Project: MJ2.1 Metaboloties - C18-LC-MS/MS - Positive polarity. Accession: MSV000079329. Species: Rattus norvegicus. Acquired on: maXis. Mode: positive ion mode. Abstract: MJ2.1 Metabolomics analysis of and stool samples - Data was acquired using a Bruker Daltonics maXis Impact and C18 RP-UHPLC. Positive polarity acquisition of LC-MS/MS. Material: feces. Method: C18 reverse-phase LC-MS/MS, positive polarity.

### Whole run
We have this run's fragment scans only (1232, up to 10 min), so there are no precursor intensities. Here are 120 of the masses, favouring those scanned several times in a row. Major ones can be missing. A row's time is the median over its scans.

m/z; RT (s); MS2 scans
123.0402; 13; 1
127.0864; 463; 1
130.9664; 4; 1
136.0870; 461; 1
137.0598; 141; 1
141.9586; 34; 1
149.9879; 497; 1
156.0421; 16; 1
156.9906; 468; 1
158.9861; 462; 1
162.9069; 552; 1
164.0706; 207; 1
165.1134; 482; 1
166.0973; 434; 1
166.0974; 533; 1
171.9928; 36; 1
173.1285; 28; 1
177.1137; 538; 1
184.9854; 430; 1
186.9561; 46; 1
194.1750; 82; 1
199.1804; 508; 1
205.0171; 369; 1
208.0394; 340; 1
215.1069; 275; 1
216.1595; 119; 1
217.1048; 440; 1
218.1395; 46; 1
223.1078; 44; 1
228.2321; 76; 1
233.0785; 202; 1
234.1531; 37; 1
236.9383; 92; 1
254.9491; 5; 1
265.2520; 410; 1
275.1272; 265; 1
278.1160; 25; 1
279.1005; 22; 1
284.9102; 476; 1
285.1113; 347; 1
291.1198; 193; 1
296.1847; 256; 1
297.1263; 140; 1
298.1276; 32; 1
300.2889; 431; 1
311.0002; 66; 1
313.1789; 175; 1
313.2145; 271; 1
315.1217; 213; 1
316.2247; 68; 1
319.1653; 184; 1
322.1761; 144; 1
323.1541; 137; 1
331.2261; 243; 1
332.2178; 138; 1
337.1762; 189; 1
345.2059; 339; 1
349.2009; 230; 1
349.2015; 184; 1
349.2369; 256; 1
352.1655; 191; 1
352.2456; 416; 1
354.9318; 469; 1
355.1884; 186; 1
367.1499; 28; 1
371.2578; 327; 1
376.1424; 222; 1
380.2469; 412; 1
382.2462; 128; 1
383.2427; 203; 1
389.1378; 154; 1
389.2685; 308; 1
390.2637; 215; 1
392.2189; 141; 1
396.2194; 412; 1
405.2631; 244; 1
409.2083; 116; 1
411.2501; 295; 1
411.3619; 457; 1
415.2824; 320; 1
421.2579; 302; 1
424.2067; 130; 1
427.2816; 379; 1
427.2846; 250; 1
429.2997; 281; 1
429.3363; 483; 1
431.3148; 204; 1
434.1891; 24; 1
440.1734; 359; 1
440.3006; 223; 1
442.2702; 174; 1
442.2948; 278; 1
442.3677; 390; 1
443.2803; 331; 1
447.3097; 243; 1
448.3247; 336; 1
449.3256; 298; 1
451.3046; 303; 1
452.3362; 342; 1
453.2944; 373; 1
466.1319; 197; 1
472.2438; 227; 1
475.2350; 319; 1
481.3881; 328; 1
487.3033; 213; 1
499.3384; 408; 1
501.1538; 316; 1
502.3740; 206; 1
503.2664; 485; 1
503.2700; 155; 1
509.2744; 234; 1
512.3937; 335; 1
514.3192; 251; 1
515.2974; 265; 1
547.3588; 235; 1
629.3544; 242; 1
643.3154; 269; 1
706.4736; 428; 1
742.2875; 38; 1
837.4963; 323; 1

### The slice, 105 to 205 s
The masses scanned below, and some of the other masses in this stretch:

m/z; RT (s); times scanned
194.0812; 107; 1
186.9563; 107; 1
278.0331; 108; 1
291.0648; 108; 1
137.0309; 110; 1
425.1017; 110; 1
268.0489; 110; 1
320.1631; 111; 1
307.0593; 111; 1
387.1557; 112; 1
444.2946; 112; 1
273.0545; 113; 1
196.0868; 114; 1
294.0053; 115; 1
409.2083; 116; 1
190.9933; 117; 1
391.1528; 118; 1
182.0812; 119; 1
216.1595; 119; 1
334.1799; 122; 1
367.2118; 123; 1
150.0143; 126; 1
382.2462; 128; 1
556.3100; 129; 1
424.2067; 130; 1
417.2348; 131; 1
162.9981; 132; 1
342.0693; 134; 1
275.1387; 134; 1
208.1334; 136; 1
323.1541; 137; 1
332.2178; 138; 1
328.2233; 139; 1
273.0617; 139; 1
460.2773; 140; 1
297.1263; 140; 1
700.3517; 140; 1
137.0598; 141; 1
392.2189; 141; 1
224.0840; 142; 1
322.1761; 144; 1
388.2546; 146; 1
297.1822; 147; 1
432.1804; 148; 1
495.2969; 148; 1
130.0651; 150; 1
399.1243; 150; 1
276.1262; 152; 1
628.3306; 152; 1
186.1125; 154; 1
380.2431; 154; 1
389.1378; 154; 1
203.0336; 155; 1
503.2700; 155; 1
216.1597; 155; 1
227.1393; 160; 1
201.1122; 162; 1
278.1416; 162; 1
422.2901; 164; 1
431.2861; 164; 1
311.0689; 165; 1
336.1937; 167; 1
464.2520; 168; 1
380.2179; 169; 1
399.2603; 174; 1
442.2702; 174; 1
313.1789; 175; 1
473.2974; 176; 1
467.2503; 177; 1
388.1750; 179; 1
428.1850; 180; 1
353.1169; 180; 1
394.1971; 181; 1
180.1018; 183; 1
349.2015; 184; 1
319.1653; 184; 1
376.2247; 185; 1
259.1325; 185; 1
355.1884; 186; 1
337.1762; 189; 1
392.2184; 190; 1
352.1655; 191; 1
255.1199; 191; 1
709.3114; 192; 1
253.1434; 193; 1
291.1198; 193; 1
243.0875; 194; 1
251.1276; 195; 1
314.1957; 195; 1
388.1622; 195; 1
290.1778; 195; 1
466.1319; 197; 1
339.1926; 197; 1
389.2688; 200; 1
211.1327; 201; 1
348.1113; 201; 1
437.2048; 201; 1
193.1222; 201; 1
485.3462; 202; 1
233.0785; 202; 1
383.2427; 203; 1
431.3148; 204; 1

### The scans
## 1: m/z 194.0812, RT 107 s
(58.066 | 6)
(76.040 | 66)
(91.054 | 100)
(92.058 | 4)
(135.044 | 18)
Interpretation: [M+H]+ of C10H11NO3: Phenylacetylglycine, O=C(O)CNC(=O)Cc1ccccc1. Class: Carboxylic acids and derivatives.
Annotated peaks: 135.044 C8H7O2+ (C2H5NO lost); 91.054 C7H7+ benzyl/tropylium; 76.040 C2H6NO2+; 58.066 C3H8N+
Possible structures for C10H11NO3 [M+H]+ (probability): 0.93 Phenylacetylglycine, O=C(O)CNC(=O)Cc1ccccc1; 0.07 other

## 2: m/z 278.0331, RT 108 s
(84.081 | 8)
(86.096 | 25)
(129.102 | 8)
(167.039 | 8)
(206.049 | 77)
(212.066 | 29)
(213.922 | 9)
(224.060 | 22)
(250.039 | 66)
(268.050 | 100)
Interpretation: Precursor loses CO to 250.039. Small ions: 84.081 C5H10N+. No confident formula. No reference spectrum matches.

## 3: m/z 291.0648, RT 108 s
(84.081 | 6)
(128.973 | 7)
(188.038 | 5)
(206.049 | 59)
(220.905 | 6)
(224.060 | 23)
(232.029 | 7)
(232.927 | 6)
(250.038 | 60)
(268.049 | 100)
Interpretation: Small ions: 84.081 C5H10N+. No confident formula. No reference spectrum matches.

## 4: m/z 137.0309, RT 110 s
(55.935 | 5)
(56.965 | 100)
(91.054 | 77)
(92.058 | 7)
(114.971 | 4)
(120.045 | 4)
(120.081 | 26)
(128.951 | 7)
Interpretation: Small ions: 91.054 C7H7+. Commonly read as 91.054 (benzyl or tropylium), though other structures fit. No confident formula. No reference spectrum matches.

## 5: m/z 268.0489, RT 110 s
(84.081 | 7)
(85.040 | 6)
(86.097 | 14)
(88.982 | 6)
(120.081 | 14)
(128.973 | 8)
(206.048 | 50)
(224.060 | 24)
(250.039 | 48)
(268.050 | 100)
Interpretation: Tentative composition C5H16N3NaO4PS+.
Annotated peaks: 268.050 C5H16N3NaO4PS+ (precursor); 250.039 C5H14N3NaO3PS+ (H2O lost); 86.097 C5H12N+; 85.040 C3H5N2O+; 84.081 C5H10N+

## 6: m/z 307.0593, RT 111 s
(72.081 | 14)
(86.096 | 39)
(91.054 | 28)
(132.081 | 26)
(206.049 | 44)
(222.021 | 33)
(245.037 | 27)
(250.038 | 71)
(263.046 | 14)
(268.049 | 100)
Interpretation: Candidate ion formulas, none certain: C10H15N2O7S+, score 0.52. If right, neutral C10H14N2O7S, [M+H]+. Under C10H15N2O7S+: fragment formulas: 268.049 C8H14NO7S+, 250.038 C8H12NO6S+, 206.049 C7H12NO4S+, 132.081 C9H10N+, 91.054 C7H7+, 86.096 C5H12N+, 72.081 C4H10N+. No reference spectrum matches.

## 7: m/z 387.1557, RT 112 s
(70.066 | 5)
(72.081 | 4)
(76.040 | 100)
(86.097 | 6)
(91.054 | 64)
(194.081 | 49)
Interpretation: Appears at about the same time as scan 1, and the two masses fit one molecule, C10H11NO3, as [M+H]+ there and [2M+H]+ here. So this ion is probably C20H23N2O6+.
Annotated peaks: 194.081 C10H12NO3+; 91.054 C7H7+; 86.097 C5H12N+; 76.040 C2H6NO2+; 70.066 C4H8N+

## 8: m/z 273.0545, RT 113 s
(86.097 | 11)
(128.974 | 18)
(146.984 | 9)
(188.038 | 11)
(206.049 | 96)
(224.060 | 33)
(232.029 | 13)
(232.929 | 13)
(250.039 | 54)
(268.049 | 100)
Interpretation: Reads as calcium adduct ion (CaC12H13N2O3+).

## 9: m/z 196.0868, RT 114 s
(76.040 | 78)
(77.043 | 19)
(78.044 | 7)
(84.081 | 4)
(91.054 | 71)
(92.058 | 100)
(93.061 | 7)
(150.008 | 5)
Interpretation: Small ions: 91.054 C7H7+, 76.040 C2H6NO2+. Commonly read as 91.054 (benzyl or tropylium), though other structures fit. No confident formula. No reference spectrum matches.

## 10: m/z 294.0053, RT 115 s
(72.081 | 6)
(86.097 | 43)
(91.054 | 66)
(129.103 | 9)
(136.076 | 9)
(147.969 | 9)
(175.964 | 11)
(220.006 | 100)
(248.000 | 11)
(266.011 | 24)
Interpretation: Precursor loses CO to 266.011, CH2O2 to 248.000, C2H2O3 to 220.006. Small ions: 91.054 C7H7+, 86.097 C5H12N+, 72.081 C4H10N+. Commonly read as 91.054 (benzyl or tropylium), 86.097 (leucine or isoleucine immonium), though other structures fit. No confident formula. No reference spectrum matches.

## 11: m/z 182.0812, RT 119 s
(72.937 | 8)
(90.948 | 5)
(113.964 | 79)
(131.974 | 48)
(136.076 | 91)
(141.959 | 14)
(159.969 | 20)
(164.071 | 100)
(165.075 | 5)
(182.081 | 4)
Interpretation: Tentative composition C9H12NO3+.
Annotated peaks: 182.081 C9H12NO3+ (precursor); 164.071 C9H10NO2+ (H2O lost); 136.076 C8H10NO+ (CH2O2 lost)
Possible structures for C9H11NO3 [M+H]+ (probability): 0.12 Tyrosine, NC(Cc1ccc(O)cc1)C(=O)O; 0.88 other

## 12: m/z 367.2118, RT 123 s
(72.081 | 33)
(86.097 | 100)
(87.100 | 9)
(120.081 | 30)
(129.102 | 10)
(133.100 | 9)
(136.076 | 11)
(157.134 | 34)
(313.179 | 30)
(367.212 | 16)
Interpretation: Small ions: 157.134 C8H17N2O+, 136.076 C8H10NO+, 133.100 C10H13+, 129.102 C6H13N2O+, 120.081 C8H10N+, 86.097 C5H12N+, 72.081 C4H10N+. Commonly read as 120.081 (phenylalanine immonium), 86.097 (leucine or isoleucine immonium), though other structures fit. No confident formula. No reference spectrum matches.

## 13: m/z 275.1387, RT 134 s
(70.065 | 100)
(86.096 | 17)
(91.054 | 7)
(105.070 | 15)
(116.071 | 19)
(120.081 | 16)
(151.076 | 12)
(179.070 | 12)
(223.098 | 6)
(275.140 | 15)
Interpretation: Ion formula C15H19N2O3+; adduct and structure open. Class: Carboxylic acids and derivatives.
Annotated peaks: 275.140 C15H19N2O3+ (precursor); 179.070 C10H11O3+ (C5H8N2 lost); 151.076 C9H11O2+; 120.081 C8H10N+; 116.071 C5H10NO2+; 105.070 C8H9+; 91.054 C7H7+; 86.096 C5H12N+; 70.065 C4H8N+

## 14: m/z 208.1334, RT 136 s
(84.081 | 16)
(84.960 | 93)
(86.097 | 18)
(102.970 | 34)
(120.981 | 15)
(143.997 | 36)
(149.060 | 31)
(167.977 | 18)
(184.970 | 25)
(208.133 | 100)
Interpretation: Tentative composition C12H18NO2+. Some main peaks are unassigned, so the spectrum may be mixed.

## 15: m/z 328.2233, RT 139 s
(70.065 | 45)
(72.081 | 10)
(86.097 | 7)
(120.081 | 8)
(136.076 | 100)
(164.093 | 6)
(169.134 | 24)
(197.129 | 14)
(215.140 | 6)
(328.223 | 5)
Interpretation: Ion C16H30N3O4+, likely [M+H]+ of C16H29N3O4; structure open.
Annotated peaks: 328.223 C16H30N3O4+ (precursor); 215.140 C10H19N2O3+; 197.129 C10H17N2O2+; 169.134 C9H17N2O+; 136.076 C8H10NO+; 120.081 C8H10N+; 86.097 C5H12N+; 72.081 C4H10N+; 70.065 C4H8N+
Possible structures for C16H29N3O4 [M+H]+ (probability): 0.08 Pro-Val-Ile, CCC(C)C(NC(=O)C(NC(=O)C1CCCN1)C(C)C)C(=O)O; 0.05 Diprotin B, CC(C)CC(NC(=O)C1CCCN1C(=O)C(N)C(C)C)C(=O)O; 0.87 other

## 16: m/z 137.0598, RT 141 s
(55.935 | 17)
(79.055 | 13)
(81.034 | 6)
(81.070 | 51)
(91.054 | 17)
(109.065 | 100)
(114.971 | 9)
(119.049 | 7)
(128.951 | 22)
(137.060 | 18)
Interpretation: Ion formula C8H9O2+; adduct and structure open.
Annotated peaks: 137.060 C8H9O2+ (precursor); 119.049 C8H7O+ (H2O lost); 109.065 C7H9O+ (CO lost); 91.054 C7H7+ (CH2O2 lost); 81.070 C6H9+ (C2O2 lost); 81.034 C5H5O+ (C3H4O lost); 79.055 C6H7+ (C2H2O2 lost)

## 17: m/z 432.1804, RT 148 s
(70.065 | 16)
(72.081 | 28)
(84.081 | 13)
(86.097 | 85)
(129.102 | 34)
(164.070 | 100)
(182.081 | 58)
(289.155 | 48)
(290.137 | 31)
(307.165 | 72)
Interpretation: Small ions: 129.102 C6H13N2O+, 86.097 C5H12N+, 84.081 C5H10N+, 72.081 C4H10N+, 70.065 C4H8N+. Commonly read as 86.097 (leucine or isoleucine immonium), 70.065 (proline immonium), though other structures fit. Candidate ion formulas, none certain: C18H30N3O7S+, score 0.13. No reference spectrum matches.

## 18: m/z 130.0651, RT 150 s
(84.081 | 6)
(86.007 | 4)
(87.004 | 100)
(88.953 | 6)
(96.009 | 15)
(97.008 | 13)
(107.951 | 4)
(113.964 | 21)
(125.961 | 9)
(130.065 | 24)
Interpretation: Tentative composition C9H8N+. May be an in-source fragment. Some main peaks are unassigned, so the spectrum may be mixed.

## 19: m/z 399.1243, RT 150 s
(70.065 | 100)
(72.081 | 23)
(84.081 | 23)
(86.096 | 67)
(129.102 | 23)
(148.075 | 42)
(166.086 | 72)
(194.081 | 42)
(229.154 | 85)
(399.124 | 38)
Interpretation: Formula only (level 4): C13H22N2O12, [M+H]+.
Annotated peaks: 399.124 C13H23N2O12+ (precursor); 194.081 C10H12NO3+; 166.086 C9H12NO2+; 148.075 C9H10NO+; 129.102 C6H13N2O+; 86.096 C5H12N+; 84.081 C5H10N+; 72.081 C4H10N+; 70.065 C4H8N+

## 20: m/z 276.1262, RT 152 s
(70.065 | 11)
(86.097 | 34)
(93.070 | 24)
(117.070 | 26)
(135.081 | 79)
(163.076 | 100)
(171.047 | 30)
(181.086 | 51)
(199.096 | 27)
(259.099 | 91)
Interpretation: Ion formula C12H22NO4S+; adduct and structure open.
Annotated peaks: 259.099 C12H19O4S+ (NH3 lost); 199.096 C10H15O4+ (C2H7NS lost); 181.086 C10H13O3+; 171.047 C8H11O2S+; 163.076 C10H11O2+; 135.081 C9H11O+; 117.070 C9H9+; 93.070 C7H9+

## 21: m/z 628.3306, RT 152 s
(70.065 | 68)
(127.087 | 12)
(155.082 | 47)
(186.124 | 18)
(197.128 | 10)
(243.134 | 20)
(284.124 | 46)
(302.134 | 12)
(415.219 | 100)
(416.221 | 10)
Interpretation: Ion C27H46N7O10+, likely [M+H]+ of C27H45N7O10; structure open. Class: Carboxylic acids and derivatives.
Annotated peaks: 415.219 C18H31N4O7+; 302.134 C12H20N3O6+; 284.124 C12H18N3O5+; 243.134 C11H19N2O4+; 197.128 C10H17N2O2+; 186.124 C8H16N3O2+; 155.082 C7H11N2O2+; 127.087 C6H11N2O+; 70.065 C4H8N+

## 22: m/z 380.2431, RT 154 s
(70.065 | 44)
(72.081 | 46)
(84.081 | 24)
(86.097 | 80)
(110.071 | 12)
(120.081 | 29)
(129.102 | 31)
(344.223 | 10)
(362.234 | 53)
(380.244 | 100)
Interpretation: Formula only (level 4): ion C21H34NO5+; adduct uncertain.
Annotated peaks: 380.244 C21H34NO5+ (precursor); 362.234 C21H32NO4+ (H2O lost); 344.223 C21H30NO3+ (2 H2O lost); 120.081 C8H10N+; 86.097 C5H12N+; 84.081 C5H10N+; 72.081 C4H10N+; 70.065 C4H8N+

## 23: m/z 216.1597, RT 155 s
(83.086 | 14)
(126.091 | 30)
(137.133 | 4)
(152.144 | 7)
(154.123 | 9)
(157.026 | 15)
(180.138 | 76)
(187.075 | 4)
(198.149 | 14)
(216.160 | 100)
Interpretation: Ion formula C11H22NO3+; adduct and structure open.
Annotated peaks: 216.160 C11H22NO3+ (precursor); 198.149 C11H20NO2+ (H2O lost); 180.138 C11H18NO+ (2 H2O lost); 154.123 C9H16NO+ (C2H6O2 lost); 137.133 C10H17+ (CH5NO3 lost); 126.091 C7H12NO+ (C4H10O2 lost); 83.086 C6H11+

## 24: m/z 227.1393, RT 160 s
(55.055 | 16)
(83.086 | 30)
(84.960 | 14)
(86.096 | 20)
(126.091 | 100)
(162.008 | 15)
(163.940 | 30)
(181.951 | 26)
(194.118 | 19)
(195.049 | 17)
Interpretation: Ion formula C11H19N2O3+; adduct and structure open.
Annotated peaks: 126.091 C7H12NO+; 86.096 C5H12N+; 83.086 C6H11+; 55.055 C4H7+

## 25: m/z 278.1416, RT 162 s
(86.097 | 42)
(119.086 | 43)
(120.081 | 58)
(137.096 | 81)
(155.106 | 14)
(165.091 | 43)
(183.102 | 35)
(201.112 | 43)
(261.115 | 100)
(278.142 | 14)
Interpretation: Ion formula C12H24NO4S+; adduct and structure open.
Annotated peaks: 278.142 C12H24NO4S+ (precursor); 261.115 C12H21O4S+ (NH3 lost); 201.112 C10H17O4+ (C2H7NS lost); 183.102 C10H15O3+; 165.091 C10H13O2+; 155.106 C9H15O2+; 137.096 C9H13O+; 119.086 C9H11+

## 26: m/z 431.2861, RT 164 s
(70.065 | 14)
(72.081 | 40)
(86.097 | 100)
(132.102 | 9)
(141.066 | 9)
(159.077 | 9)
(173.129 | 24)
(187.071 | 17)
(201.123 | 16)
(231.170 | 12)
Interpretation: Ion C20H39N4O6+, likely [M+H]+ of C20H38N4O6; structure open.
Annotated peaks: 231.170 C11H23N2O3+; 201.123 C9H17N2O3+; 187.071 C7H11N2O4+; 173.129 C8H17N2O2+; 159.077 C6H11N2O3+; 141.066 C6H9N2O2+; 132.102 C6H14NO2+; 86.097 C5H12N+; 72.081 C4H10N+; 70.065 C4H8N+

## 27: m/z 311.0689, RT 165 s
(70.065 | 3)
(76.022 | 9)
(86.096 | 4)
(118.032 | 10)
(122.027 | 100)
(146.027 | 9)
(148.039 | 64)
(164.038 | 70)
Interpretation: Ion C13H15N2O5S+, likely [M+H]+ of C13H14N2O5S; structure open. Class: Carboxylic acids and derivatives.
Annotated peaks: 164.038 C5H10NO3S+; 148.039 C8H6NO2+; 146.027 C5H8NO2S+; 122.027 C3H8NO2S+; 118.032 C4H8NOS+; 76.022 C2H6NS+

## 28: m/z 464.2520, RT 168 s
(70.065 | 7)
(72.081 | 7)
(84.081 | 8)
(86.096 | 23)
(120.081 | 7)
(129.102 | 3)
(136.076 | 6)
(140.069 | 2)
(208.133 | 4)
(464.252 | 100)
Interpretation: Ion C25H35N3NaO4+, likely [M+Na]+ of C25H35N3O4; structure open. Class: Phenols. Another ion of the same compound would help confirm this.
Annotated peaks: 464.252 C25H35N3NaO4+ (precursor); 208.133 C12H18NO2+; 140.069 C5H11NNaO2+; 136.076 C8H10NO+; 129.102 C6H13N2O+; 120.081 C8H10N+; 86.096 C5H12N+; 84.081 C5H10N+; 72.081 C4H10N+; 70.065 C4H8N+

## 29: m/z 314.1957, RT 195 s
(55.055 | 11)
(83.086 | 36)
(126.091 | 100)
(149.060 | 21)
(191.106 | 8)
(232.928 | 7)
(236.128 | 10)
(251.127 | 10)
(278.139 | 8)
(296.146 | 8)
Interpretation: Tentative composition C16H28NO5+. Another ion of the same compound would help confirm this.
Annotated peaks: 251.127 C14H19O4+; 236.128 C13H18NO3+; 149.060 C9H9O2+; 83.086 C6H11+; 55.055 C4H7+

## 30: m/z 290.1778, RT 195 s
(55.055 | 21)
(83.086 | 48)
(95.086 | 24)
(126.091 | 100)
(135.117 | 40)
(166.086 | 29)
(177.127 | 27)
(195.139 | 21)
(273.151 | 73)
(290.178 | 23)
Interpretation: Tentative composition C14H28NO3S+.
Annotated peaks: 290.178 C14H28NO3S+ (precursor); 273.151 C14H25O3S+ (NH3 lost); 195.139 C12H19O2+; 177.127 C12H17O+; 135.117 C10H15+; 126.091 C7H12NO+; 95.086 C7H11+; 83.086 C6H11+; 55.055 C4H7+

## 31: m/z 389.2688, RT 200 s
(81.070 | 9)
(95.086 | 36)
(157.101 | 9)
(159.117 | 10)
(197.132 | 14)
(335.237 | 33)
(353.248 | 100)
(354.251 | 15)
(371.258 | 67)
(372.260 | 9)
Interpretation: Neutral formula C24H40O6 ([M+H-2H2O]+); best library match 3alpha,6beta,7beta,12alpha-Tetrahydroxy-5beta-cholan-24-oic Acid, SMILES CC(CCC(=O)O)C1CCC2C3C(O)C(O)C4CC(O)CCC4(C)C3CC(O)C12C. Belongs to Lipids and lipid-like molecules > Steroids and steroid derivatives.
Annotated peaks: 371.258 C24H35O3+ (H2O lost); 353.248 C24H33O2+ (2 H2O lost); 335.237 C24H31O+ (3 H2O lost); 197.132 C15H17+; 159.117 C12H15+; 157.101 C12H13+; 95.086 C7H11+

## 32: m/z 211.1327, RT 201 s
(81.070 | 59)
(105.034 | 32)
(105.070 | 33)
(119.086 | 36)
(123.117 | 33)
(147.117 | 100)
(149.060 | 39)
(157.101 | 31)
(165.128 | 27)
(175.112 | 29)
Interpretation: A weak lead: FA 12:2;O2, C12H20O4, [M+H-H2O]+.
Annotated peaks: 175.112 C12H15O+ (2 H2O lost); 165.128 C11H17O+ (CH2O2 lost); 157.101 C12H13+ (3 H2O lost); 149.060 C9H9O2+; 147.117 C11H15+ (CH2O2 + H2O lost); 123.117 C9H15+ (C3H4O3 lost); 119.086 C9H11+ (C3H8O3 lost); 105.070 C8H9+; 105.034 C7H5O+; 81.070 C6H9+

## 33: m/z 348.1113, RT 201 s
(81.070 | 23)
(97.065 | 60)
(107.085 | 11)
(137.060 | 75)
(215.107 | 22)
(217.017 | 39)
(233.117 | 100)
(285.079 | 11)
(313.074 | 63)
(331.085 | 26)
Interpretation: Precursor loses NH3 to 331.085, H2O + NH3 to 313.074. Small ions: 107.085 C8H11+, 97.065 C6H9O+, 81.070 C6H9+. Candidate ion formulas, none certain: C17H19ClN3O3+, score 0.25. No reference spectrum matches.

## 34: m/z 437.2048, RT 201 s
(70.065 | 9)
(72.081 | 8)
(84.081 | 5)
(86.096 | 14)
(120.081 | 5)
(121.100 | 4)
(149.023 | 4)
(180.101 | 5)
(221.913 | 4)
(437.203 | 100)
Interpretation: Ion C23H30N2NaO5+, likely [M+Na]+ of C23H30N2O5; structure open. Class: Phenols. Another ion of the same compound would help confirm this.
Annotated peaks: 437.203 C23H30N2NaO5+ (precursor); 180.101 C10H14NO2+; 149.023 C8H5O3+; 121.100 C9H13+; 120.081 C8H10N+; 86.096 C5H12N+; 84.081 C5H10N+; 72.081 C4H10N+; 70.065 C4H8N+

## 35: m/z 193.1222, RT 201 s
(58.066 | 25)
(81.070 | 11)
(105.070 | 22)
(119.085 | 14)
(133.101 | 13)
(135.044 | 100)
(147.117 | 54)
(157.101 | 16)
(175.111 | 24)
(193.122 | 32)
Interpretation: Elutes with scan 32, and the two masses fit one molecule, C12H20O4, as [M+H-H2O]+ there and [M+H-2H2O]+ here. That would make the ion C12H17O2+.
Annotated peaks: 193.122 C12H17O2+ (precursor); 175.111 C12H15O+ (H2O lost); 157.101 C12H13+ (2 H2O lost); 147.117 C11H15+ (CH2O2 lost); 135.044 C8H7O2+ (C4H10 lost); 133.101 C10H13+ (C2H4O2 lost); 119.085 C9H11+ (C3H6O2 lost); 105.070 C8H9+ (C4H8O2 lost); 81.070 C6H9+

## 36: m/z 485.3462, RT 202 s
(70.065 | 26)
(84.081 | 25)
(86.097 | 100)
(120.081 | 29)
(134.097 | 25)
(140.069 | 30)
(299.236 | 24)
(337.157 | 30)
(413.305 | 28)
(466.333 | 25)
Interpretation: Small ions: 134.097 C9H12N+, 120.081 C8H10N+, 86.097 C5H12N+, 84.081 C5H10N+, 70.065 C4H8N+. Commonly read as 120.081 (phenylalanine immonium), 86.097 (leucine or isoleucine immonium), 84.081 (lysine or pipecolate immonium), though other structures fit. No confident formula. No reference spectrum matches.

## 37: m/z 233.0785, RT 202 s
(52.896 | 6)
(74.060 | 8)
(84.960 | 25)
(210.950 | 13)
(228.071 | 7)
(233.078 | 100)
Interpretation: Tentative composition C11H14NaO4+.

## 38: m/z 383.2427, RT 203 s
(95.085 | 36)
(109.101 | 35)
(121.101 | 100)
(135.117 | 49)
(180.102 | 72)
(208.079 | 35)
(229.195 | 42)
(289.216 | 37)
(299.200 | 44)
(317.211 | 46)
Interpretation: Tentative composition C21H35O6+. Another ion of the same compound would help confirm this.
Annotated peaks: 317.211 C20H29O3+; 299.200 C20H27O2+; 289.216 C19H29O2+ (C2H6O4 lost); 229.195 C17H25+; 135.117 C10H15+; 121.101 C9H13+; 109.101 C8H13+; 95.085 C7H11+

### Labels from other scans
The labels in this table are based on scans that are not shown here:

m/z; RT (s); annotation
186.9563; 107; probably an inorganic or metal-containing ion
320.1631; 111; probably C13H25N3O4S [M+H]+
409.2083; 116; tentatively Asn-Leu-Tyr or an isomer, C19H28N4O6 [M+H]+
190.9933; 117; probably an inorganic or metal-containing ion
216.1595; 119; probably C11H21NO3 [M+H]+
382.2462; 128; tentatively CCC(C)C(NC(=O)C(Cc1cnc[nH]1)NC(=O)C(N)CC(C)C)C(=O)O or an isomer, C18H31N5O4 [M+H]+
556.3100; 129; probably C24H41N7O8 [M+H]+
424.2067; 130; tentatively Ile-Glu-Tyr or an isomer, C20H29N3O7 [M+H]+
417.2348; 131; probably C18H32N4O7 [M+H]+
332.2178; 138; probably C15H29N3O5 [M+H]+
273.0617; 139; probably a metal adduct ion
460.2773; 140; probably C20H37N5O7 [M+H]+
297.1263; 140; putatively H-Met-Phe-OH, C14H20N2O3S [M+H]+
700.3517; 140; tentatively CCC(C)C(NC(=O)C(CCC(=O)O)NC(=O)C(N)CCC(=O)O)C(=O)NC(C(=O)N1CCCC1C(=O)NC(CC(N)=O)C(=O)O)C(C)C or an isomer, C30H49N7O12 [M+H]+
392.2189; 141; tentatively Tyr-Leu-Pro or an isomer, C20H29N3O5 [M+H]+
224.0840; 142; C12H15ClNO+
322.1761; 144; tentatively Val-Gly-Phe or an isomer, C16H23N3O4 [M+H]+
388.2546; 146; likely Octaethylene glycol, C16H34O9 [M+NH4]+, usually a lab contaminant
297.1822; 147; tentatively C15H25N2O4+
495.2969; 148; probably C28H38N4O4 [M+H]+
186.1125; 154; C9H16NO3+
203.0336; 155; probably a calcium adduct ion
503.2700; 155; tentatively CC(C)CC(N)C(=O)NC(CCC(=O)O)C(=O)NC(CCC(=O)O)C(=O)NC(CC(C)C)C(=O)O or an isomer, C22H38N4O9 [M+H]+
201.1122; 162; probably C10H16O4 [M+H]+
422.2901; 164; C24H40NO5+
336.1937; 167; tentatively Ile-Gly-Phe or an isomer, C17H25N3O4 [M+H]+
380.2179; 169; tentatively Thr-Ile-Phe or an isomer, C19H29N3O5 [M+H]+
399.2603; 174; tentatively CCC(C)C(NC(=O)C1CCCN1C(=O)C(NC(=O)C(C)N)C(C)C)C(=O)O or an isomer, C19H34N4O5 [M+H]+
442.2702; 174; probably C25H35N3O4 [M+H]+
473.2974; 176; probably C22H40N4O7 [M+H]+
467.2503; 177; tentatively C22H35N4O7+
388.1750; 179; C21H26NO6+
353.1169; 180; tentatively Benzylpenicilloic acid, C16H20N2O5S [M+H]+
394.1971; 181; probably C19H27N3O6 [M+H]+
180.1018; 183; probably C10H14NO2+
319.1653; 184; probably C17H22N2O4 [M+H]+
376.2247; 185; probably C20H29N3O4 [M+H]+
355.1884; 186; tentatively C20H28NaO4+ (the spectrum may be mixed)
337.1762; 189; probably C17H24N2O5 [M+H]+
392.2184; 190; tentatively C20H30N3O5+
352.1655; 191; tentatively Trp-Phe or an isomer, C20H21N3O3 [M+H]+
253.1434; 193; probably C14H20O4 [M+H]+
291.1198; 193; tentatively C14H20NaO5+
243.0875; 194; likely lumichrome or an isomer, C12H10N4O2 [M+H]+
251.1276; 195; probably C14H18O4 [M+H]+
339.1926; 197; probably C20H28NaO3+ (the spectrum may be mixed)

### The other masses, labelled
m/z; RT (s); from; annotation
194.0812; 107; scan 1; Phenylacetylglycine, C10H11NO3 [M+H]+
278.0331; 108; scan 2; no label
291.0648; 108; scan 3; no label
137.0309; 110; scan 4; no label
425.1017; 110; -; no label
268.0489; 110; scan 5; tentatively C5H16N3NaO4PS+
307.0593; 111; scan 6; no label
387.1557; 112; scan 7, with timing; probably [2M+H]+ of the molecule that gives 194.0812 (Phenylacetylglycine)
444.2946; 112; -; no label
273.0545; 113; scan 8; probably a calcium adduct ion
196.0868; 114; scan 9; no label
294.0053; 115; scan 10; no label
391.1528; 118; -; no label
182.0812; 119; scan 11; tentatively C9H12NO3+
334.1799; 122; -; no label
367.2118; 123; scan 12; no label
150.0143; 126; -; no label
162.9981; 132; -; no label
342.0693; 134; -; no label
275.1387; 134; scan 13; C15H19N2O3+
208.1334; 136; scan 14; tentatively C12H18NO2+ (the spectrum may be mixed)
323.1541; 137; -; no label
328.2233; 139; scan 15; probably C16H29N3O4 [M+H]+
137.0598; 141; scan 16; C8H9O2+
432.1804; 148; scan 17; no label
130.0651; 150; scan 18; tentatively C9H8N+ (the spectrum may be mixed)
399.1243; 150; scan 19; probably C13H22N2O12 [M+H]+
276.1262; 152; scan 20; C12H22NO4S+
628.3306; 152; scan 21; probably C27H45N7O10 [M+H]+
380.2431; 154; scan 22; C21H34NO5+
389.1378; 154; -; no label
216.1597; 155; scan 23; C11H22NO3+
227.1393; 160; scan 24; C11H19N2O3+
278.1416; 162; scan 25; C12H24NO4S+
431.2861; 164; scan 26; probably C20H38N4O6 [M+H]+
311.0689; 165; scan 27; probably C13H14N2O5S [M+H]+
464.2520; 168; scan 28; probably C25H35N3O4 [M+Na]+
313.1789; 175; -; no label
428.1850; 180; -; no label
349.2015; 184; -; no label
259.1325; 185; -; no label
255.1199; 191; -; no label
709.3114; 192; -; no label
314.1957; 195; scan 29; tentatively C16H28NO5+
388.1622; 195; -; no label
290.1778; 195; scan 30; tentatively C14H28NO3S+
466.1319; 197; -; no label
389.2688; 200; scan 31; putatively 3alpha,6beta,7beta,12alpha-Tetrahydroxy-5beta-cholan-24-oic Acid, C24H40O6 [M+H-2H2O]+
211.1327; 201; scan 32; tentatively FA 12:2;O2, C12H20O4 [M+H-H2O]+
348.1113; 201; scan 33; no label
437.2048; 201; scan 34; probably C23H30N2O5 [M+Na]+
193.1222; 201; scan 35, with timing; probably [M+H-2H2O]+ of the molecule that gives 211.1327 (tentatively FA 12:2;O2)
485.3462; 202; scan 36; no label
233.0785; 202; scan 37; tentatively C11H14NaO4+
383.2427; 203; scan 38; tentatively C21H35O6+
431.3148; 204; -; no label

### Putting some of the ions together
- At 107 s, 2 masses probably come from one molecule, Phenylacetylglycine (C10H11NO3): 194.0812 [M+H]+ and 387.1557 [2M+H]+.
- At 201 s, 2 masses probably come from one molecule, tentatively FA 12:2;O2 (C12H20O4): 211.1327 [M+H-H2O]+ and 193.1222 [M+H-2H2O]+.